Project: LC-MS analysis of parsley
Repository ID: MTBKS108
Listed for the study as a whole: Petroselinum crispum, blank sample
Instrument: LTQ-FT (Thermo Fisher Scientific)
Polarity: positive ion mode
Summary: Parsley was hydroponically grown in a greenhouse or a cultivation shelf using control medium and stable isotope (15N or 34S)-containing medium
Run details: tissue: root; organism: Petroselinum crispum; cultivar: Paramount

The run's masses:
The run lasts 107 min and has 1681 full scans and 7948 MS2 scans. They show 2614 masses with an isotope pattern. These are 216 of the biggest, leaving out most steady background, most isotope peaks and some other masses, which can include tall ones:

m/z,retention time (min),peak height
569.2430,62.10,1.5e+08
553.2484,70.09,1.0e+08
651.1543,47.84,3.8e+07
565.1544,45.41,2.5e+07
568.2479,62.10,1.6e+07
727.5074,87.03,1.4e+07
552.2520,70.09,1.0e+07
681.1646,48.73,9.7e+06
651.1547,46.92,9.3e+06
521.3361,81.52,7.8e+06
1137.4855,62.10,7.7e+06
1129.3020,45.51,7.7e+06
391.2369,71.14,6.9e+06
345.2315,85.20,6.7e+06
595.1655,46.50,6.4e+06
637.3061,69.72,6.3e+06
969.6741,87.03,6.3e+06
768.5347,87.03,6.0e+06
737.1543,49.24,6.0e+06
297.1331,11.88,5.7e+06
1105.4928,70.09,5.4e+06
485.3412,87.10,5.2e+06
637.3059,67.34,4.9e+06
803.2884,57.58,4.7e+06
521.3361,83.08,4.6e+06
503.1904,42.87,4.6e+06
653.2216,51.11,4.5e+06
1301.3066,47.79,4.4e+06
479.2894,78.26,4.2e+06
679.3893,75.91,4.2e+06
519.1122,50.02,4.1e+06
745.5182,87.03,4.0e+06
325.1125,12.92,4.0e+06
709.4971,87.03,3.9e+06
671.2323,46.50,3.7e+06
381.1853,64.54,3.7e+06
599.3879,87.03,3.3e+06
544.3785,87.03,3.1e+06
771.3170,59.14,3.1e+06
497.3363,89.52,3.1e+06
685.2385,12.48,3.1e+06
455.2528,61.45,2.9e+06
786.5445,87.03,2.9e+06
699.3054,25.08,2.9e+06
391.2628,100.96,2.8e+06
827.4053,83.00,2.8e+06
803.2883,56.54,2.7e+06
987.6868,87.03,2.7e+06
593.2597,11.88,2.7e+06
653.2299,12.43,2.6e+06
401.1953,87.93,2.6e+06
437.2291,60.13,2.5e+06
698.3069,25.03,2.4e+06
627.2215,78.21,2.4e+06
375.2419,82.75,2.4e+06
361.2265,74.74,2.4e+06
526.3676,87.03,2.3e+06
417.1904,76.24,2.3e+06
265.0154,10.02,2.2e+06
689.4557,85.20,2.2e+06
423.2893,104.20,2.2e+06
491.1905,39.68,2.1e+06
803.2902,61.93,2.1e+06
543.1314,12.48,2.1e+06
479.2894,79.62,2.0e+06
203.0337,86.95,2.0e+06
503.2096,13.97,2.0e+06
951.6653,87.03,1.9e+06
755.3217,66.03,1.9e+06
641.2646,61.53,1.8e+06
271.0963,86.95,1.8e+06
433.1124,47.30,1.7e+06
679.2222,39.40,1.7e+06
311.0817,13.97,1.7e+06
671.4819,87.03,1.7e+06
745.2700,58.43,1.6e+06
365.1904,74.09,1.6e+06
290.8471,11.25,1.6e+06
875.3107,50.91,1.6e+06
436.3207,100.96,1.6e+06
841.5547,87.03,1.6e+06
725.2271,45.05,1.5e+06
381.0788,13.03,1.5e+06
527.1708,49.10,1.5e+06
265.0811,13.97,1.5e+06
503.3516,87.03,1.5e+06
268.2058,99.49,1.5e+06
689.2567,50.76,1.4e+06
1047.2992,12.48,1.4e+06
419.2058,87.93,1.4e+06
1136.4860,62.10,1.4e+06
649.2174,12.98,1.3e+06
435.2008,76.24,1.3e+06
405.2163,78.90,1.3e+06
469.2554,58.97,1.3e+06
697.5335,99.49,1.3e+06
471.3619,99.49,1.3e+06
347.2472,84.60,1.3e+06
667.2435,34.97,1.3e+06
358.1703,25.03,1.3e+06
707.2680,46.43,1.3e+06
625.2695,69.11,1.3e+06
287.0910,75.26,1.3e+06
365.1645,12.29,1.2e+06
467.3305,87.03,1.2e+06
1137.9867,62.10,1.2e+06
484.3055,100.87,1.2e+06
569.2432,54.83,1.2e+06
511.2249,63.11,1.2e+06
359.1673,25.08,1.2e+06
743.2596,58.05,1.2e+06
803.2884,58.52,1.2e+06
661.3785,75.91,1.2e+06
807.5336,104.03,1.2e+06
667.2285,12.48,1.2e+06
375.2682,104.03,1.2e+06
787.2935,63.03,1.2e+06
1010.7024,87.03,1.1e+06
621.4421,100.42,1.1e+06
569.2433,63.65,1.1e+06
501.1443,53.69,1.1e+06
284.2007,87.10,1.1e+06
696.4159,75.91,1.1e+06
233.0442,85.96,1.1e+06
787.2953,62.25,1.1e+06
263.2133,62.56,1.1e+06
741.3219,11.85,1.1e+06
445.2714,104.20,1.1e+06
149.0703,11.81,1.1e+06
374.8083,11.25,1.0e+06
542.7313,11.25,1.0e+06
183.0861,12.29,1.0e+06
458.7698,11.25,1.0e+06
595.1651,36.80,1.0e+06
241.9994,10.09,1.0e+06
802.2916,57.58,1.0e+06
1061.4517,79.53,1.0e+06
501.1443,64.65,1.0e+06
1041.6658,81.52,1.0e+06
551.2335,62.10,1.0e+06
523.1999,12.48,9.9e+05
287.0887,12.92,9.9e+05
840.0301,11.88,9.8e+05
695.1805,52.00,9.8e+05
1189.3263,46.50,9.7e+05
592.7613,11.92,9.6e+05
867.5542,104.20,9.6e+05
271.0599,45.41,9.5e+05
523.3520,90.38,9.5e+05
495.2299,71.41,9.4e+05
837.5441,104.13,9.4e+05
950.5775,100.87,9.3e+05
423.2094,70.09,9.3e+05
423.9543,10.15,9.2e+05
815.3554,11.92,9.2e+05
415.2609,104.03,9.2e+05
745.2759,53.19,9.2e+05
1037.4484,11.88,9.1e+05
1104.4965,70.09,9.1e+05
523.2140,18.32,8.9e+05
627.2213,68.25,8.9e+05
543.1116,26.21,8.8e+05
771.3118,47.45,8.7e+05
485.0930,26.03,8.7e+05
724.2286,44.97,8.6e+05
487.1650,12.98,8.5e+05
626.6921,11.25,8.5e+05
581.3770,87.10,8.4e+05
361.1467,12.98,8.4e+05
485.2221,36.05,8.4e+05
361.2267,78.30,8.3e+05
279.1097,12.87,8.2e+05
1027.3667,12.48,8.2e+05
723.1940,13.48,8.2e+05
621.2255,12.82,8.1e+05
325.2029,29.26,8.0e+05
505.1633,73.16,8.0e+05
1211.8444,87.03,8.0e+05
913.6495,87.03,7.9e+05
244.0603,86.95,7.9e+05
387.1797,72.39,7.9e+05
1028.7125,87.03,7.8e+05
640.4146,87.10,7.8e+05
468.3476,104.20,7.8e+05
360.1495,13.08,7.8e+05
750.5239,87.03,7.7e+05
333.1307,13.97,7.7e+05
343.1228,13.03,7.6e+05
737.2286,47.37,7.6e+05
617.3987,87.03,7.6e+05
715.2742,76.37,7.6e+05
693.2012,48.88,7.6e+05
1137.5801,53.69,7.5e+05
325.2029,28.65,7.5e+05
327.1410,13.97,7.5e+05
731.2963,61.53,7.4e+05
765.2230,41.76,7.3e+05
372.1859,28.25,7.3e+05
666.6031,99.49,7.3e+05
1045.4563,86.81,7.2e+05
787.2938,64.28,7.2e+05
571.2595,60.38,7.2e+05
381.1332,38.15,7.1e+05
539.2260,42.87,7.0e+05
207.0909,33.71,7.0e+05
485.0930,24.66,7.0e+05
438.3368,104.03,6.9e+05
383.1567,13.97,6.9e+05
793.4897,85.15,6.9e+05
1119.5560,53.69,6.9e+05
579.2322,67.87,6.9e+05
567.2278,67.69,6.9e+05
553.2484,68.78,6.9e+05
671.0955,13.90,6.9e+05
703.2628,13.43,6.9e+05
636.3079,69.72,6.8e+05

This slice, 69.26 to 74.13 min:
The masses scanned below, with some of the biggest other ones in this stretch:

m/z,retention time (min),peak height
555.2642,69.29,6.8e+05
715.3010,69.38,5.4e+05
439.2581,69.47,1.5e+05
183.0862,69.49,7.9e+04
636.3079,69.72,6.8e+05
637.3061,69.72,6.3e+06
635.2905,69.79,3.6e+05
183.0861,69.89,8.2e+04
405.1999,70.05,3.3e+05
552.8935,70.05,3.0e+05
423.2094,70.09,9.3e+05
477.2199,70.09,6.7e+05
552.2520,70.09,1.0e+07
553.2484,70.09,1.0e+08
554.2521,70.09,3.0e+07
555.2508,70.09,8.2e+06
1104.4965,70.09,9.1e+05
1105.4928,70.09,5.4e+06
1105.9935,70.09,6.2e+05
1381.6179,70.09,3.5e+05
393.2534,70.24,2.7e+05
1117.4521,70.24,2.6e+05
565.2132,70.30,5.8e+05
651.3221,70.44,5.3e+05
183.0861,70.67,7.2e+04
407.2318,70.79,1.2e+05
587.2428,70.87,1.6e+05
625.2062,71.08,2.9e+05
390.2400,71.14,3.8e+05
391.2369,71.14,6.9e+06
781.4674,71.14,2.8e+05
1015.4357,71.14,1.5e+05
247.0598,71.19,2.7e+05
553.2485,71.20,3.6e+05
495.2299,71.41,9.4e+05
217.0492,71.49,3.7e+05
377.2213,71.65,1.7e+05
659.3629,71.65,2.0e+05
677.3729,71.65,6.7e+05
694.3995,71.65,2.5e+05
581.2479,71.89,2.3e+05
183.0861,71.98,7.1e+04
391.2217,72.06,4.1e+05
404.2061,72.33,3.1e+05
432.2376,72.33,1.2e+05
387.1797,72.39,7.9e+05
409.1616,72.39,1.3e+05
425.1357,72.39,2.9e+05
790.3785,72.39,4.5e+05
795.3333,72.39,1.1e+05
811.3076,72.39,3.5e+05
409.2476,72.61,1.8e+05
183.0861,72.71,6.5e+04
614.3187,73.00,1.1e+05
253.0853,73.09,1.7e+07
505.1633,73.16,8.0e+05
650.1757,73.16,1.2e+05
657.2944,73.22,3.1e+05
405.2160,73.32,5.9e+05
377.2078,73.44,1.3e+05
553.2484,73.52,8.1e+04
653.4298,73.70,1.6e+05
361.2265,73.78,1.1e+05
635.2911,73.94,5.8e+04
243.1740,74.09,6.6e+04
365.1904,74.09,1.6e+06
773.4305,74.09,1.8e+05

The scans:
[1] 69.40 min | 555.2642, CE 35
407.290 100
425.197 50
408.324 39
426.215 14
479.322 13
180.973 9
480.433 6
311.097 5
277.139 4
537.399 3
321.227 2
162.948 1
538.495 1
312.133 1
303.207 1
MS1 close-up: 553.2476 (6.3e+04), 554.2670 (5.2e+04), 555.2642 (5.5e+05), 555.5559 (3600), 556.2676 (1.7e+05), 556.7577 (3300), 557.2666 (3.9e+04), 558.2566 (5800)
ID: Formula candidates: C26H43N4O5S2+, score 0.23.

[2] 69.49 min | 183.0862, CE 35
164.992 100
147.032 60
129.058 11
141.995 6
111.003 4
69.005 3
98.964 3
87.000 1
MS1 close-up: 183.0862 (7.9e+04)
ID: Tentative composition C6H15O6+. Much of the strong signal is not assigned to this ion.

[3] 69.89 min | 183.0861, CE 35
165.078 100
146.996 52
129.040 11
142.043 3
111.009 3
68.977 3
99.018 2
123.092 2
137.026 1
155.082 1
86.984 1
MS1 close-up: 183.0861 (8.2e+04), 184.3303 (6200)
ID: Tentative composition C6H15O6+.

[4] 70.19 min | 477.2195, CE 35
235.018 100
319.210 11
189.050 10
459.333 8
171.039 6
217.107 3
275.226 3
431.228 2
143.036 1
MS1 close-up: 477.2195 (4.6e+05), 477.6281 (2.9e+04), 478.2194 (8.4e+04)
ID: Small ions: 171.039 C6H7N2O4+. Formula candidates: C22H34N2NaO8+, score 0.10.

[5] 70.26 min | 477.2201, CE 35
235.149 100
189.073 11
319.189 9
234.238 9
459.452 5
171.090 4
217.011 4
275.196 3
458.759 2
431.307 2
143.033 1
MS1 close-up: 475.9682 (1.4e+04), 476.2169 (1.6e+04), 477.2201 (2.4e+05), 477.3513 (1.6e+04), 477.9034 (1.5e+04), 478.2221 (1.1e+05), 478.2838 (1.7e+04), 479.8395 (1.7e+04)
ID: Formula candidates: C22H34N2NaO8+, score 0.38.

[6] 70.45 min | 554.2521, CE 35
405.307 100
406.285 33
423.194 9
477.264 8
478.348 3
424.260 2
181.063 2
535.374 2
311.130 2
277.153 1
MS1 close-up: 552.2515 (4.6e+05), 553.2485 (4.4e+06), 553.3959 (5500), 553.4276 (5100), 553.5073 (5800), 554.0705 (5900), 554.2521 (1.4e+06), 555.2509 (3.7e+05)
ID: Formula candidates: C26H45KNO7S+, score 0.13.

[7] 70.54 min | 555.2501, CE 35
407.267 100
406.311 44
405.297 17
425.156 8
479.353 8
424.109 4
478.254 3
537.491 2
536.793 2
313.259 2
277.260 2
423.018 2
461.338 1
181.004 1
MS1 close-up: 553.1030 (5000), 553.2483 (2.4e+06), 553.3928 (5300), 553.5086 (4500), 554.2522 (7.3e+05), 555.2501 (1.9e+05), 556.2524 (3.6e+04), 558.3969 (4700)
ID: Formula candidates: C22H45N4O6P2S+, score 0.17.

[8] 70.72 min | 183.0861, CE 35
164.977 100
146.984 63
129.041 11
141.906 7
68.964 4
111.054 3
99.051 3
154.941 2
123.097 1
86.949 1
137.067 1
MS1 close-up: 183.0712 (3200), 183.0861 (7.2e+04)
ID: Tentative composition C6H15O6+. A better scan would help confirm this. Much of the strong signal is not assigned to this ion.

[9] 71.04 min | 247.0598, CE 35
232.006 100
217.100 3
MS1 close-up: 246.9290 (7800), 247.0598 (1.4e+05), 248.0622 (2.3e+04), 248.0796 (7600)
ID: Ion formula C13H11O5+; adduct and structure open. A better scan would help confirm this. Much of the strong signal is not assigned to this ion.

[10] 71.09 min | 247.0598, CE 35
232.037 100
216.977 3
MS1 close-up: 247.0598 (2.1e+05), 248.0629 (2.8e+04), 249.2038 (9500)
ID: [M+H]+ of C13H10O5; a weak lead is Isopimpinellin, COc1c2ccoc2c(OC)c2oc(=O)ccc12 or something close to it. A better scan would help confirm this.
Chance of each structure for C13H10O5 [M+H]+:
- 48% Isopimpinellin, COc1c2ccoc2c(OC)c2oc(=O)ccc12
- 7% 5,6-dimethoxyfuro[2,3-h]chromen-2-one, COc1c(OC)c2occc2c2oc(=O)ccc12
- 5% 4,9-dimethoxyfuro[3,2-g]chromen-5-one, COc1c2occc2c(OC)c2c(=O)ccoc12
- 4% 4,9-dimethoxyfuro[2,3-g]chromen-6-one, COc1c2ccc(=O)oc2c(OC)c2ccoc12
- 4% 3,4-dimethoxyfuro[3,2-g]chromen-7-one, COc1coc2cc3oc(=O)ccc3c(OC)c12
- 32% something else
Annotated peaks:
- m/z 232.037 C12H8O5+•

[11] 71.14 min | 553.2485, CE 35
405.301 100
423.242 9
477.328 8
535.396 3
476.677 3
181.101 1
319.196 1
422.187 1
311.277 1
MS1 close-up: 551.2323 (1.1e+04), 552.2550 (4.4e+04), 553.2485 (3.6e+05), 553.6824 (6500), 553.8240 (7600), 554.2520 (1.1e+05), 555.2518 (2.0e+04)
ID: Formula candidates: C28H43O7P2+, score 0.35.

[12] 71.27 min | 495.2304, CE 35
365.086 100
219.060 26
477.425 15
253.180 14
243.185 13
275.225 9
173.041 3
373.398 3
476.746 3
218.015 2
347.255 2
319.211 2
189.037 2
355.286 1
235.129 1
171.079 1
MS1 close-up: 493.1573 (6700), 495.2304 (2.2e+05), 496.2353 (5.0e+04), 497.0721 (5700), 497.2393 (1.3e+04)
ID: Formula candidates: C22H36N2NaO9+, score 0.13.

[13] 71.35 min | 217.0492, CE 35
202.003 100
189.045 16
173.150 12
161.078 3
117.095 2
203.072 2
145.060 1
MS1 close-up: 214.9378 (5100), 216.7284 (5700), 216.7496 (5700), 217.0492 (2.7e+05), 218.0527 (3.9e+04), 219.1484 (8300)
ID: Tentative composition C12H9O4+. A better scan would help confirm this. Much of the strong signal is not assigned to this ion.

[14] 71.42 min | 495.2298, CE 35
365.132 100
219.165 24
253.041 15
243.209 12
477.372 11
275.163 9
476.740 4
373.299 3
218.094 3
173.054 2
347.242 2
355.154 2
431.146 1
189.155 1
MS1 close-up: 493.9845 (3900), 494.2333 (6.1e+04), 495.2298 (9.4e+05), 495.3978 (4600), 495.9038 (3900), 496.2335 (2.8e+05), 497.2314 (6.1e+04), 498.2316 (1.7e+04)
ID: Formula candidates: C22H36N2NaO9+, score 0.09.

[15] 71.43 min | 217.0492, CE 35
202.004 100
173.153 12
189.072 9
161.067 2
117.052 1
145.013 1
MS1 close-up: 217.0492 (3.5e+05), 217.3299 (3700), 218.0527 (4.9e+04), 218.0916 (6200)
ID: Tentative composition C12H9O4+. A better scan would help confirm this. Much of the strong signal is not assigned to this ion.

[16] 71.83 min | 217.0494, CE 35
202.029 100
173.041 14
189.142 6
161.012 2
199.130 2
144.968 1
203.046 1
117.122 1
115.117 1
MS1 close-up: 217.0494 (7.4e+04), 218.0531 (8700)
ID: Ion formula C12H9O4+; adduct and structure open. A better scan would help confirm this. Much of the strong signal is not assigned to this ion.

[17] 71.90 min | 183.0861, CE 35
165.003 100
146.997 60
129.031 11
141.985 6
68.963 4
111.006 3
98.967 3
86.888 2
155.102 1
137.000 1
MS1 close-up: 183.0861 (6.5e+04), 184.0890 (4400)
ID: Tentative composition C6H15O6+. Much of the strong signal is not assigned to this ion.

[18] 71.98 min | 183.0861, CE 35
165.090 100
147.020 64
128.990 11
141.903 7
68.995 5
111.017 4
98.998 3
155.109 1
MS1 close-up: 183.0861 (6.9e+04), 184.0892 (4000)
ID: Tentative composition C6H15O6+. Much of the strong signal is not assigned to this ion.

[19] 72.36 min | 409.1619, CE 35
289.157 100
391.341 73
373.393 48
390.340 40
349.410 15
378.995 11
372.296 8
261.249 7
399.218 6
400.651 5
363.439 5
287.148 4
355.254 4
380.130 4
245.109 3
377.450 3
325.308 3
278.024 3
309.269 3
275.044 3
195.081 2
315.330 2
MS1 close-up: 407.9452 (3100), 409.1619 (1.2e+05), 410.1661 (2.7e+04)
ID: Tentative composition C22H26NaO6+. Much of the strong signal is not assigned to this ion.

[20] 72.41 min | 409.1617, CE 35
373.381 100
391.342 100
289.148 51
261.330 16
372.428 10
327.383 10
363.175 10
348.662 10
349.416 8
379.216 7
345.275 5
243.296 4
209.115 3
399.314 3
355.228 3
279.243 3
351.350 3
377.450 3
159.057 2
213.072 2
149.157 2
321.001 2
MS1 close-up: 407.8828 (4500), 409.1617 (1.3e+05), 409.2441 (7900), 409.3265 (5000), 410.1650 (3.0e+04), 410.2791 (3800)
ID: Tentative composition C22H26NaO6+. Much of the strong signal is not assigned to this ion.

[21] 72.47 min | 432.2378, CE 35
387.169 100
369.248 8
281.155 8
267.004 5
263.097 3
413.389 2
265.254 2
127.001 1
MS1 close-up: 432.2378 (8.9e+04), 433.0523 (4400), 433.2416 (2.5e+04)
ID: Formula candidates: C24H34NO6+, score 0.57.

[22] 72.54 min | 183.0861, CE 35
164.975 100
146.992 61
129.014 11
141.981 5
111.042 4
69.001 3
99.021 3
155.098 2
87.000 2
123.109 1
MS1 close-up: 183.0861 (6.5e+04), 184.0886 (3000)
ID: Tentative composition C6H15O6+. Much of the strong signal is not assigned to this ion.

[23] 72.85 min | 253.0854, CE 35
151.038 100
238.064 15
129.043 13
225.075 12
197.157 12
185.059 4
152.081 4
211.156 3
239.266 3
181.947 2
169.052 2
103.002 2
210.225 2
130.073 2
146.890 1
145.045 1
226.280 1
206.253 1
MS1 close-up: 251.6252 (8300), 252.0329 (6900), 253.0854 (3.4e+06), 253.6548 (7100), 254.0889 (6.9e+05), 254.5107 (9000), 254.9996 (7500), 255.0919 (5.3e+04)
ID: Tentative composition C16H13O3+.

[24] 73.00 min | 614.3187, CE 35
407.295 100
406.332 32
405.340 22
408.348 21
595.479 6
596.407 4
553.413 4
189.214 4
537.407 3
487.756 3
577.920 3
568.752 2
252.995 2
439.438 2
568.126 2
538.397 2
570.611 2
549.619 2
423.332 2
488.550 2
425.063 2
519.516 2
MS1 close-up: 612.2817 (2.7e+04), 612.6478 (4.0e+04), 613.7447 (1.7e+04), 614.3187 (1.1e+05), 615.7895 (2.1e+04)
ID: Formula candidates: C30H48NO12+, score 0.09.

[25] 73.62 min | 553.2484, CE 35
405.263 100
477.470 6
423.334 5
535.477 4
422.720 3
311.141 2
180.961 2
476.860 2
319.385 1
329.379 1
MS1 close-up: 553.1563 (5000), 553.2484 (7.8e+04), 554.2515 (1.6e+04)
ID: Formula candidates: C28H43O7P2+, score 0.40.

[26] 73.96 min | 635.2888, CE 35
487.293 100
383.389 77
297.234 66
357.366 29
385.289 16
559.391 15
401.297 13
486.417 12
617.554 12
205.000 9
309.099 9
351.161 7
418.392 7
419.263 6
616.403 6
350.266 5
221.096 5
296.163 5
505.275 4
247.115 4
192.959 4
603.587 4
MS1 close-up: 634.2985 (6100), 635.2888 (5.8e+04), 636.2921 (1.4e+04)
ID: Formula candidates: C27H53KN2O8PS+, score 0.11.

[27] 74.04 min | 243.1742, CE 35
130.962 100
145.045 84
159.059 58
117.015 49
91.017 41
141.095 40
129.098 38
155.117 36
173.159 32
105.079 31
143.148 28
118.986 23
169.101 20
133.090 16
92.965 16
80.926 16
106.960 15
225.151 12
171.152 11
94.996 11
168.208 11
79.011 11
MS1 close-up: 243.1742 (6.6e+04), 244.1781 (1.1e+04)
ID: Small ions: 169.101 C13H13+.

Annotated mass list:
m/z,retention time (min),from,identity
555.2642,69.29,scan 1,unassigned
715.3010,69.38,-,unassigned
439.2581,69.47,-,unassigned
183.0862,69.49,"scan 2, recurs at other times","tentatively C6H15O6+ (the spectrum may be mixed) (perhaps background, or a peak's tail)"
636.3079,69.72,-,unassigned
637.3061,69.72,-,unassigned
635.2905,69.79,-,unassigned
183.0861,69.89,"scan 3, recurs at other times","tentatively C6H15O6+ (perhaps background, or a peak's tail)"
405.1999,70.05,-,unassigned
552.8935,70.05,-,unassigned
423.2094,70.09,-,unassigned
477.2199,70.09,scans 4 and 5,unassigned
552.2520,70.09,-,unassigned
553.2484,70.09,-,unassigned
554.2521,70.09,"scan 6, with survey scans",probably an isotope peak of 553.2484
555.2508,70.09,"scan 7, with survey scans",probably an isotope peak of 553.2484
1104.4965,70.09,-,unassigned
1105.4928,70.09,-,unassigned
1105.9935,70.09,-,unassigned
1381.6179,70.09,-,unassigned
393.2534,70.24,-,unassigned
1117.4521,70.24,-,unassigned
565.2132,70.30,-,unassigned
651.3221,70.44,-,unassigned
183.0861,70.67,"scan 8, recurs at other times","tentatively C6H15O6+ (the spectrum may be mixed) (perhaps background, or a peak's tail)"
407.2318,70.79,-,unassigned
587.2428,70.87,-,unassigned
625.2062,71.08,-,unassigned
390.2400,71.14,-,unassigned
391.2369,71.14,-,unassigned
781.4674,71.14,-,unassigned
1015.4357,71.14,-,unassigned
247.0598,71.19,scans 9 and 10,"tentatively Isopimpinellin or an isomer, C13H10O5 [M+H]+"
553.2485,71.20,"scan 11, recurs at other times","unassigned (perhaps background, or a peak's tail)"
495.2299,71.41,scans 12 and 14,unassigned
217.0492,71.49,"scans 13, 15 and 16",tentatively C12H9O4+ (the spectrum may be mixed)
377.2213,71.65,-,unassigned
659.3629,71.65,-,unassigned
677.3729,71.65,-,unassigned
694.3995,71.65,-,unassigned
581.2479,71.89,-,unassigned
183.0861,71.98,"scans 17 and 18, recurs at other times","tentatively C6H15O6+ (the spectrum may be mixed) (perhaps background, or a peak's tail)"
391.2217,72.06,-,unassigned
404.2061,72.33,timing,probably [M+NH4]+ of the molecule that gives 409.1616 (tentatively C22H26O6)
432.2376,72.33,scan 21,unassigned
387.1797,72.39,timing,probably [M+H]+ of the molecule that gives 409.1616 (tentatively C22H26O6)
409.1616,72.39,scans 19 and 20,"tentatively C22H26NaO6+ (the spectrum may be mixed), which with 387.1797, 404.2061, 425.1357 and 795.3333 fits [M+Na]+ of C22H26O6"
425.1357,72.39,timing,probably [M+K]+ of the molecule that gives 409.1616 (tentatively C22H26O6)
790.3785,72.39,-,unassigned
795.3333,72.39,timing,probably [2M+Na]+ of the molecule that gives 409.1616 (tentatively C22H26O6)
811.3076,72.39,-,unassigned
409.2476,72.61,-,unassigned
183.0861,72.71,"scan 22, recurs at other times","tentatively C6H15O6+ (the spectrum may be mixed) (perhaps background, or a peak's tail)"
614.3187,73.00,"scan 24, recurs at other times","unassigned (perhaps background, or a peak's tail)"
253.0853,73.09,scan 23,tentatively C16H13O3+
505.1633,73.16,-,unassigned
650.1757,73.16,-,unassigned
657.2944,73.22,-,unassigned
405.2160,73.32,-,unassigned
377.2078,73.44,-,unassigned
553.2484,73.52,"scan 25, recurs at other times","unassigned (perhaps background, or a peak's tail)"
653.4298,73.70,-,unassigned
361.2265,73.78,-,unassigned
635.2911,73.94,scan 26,unassigned
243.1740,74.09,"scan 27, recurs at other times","unassigned (perhaps background, or a peak's tail)"
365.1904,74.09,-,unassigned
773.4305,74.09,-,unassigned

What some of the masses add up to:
- At 72.39 min, 5 masses probably come from one molecule, C22H26O6: 409.1616 [M+Na]+, 387.1797 [M+H]+, 404.2061 [M+NH4]+, 425.1357 [M+K]+ and 795.3333 [2M+Na]+.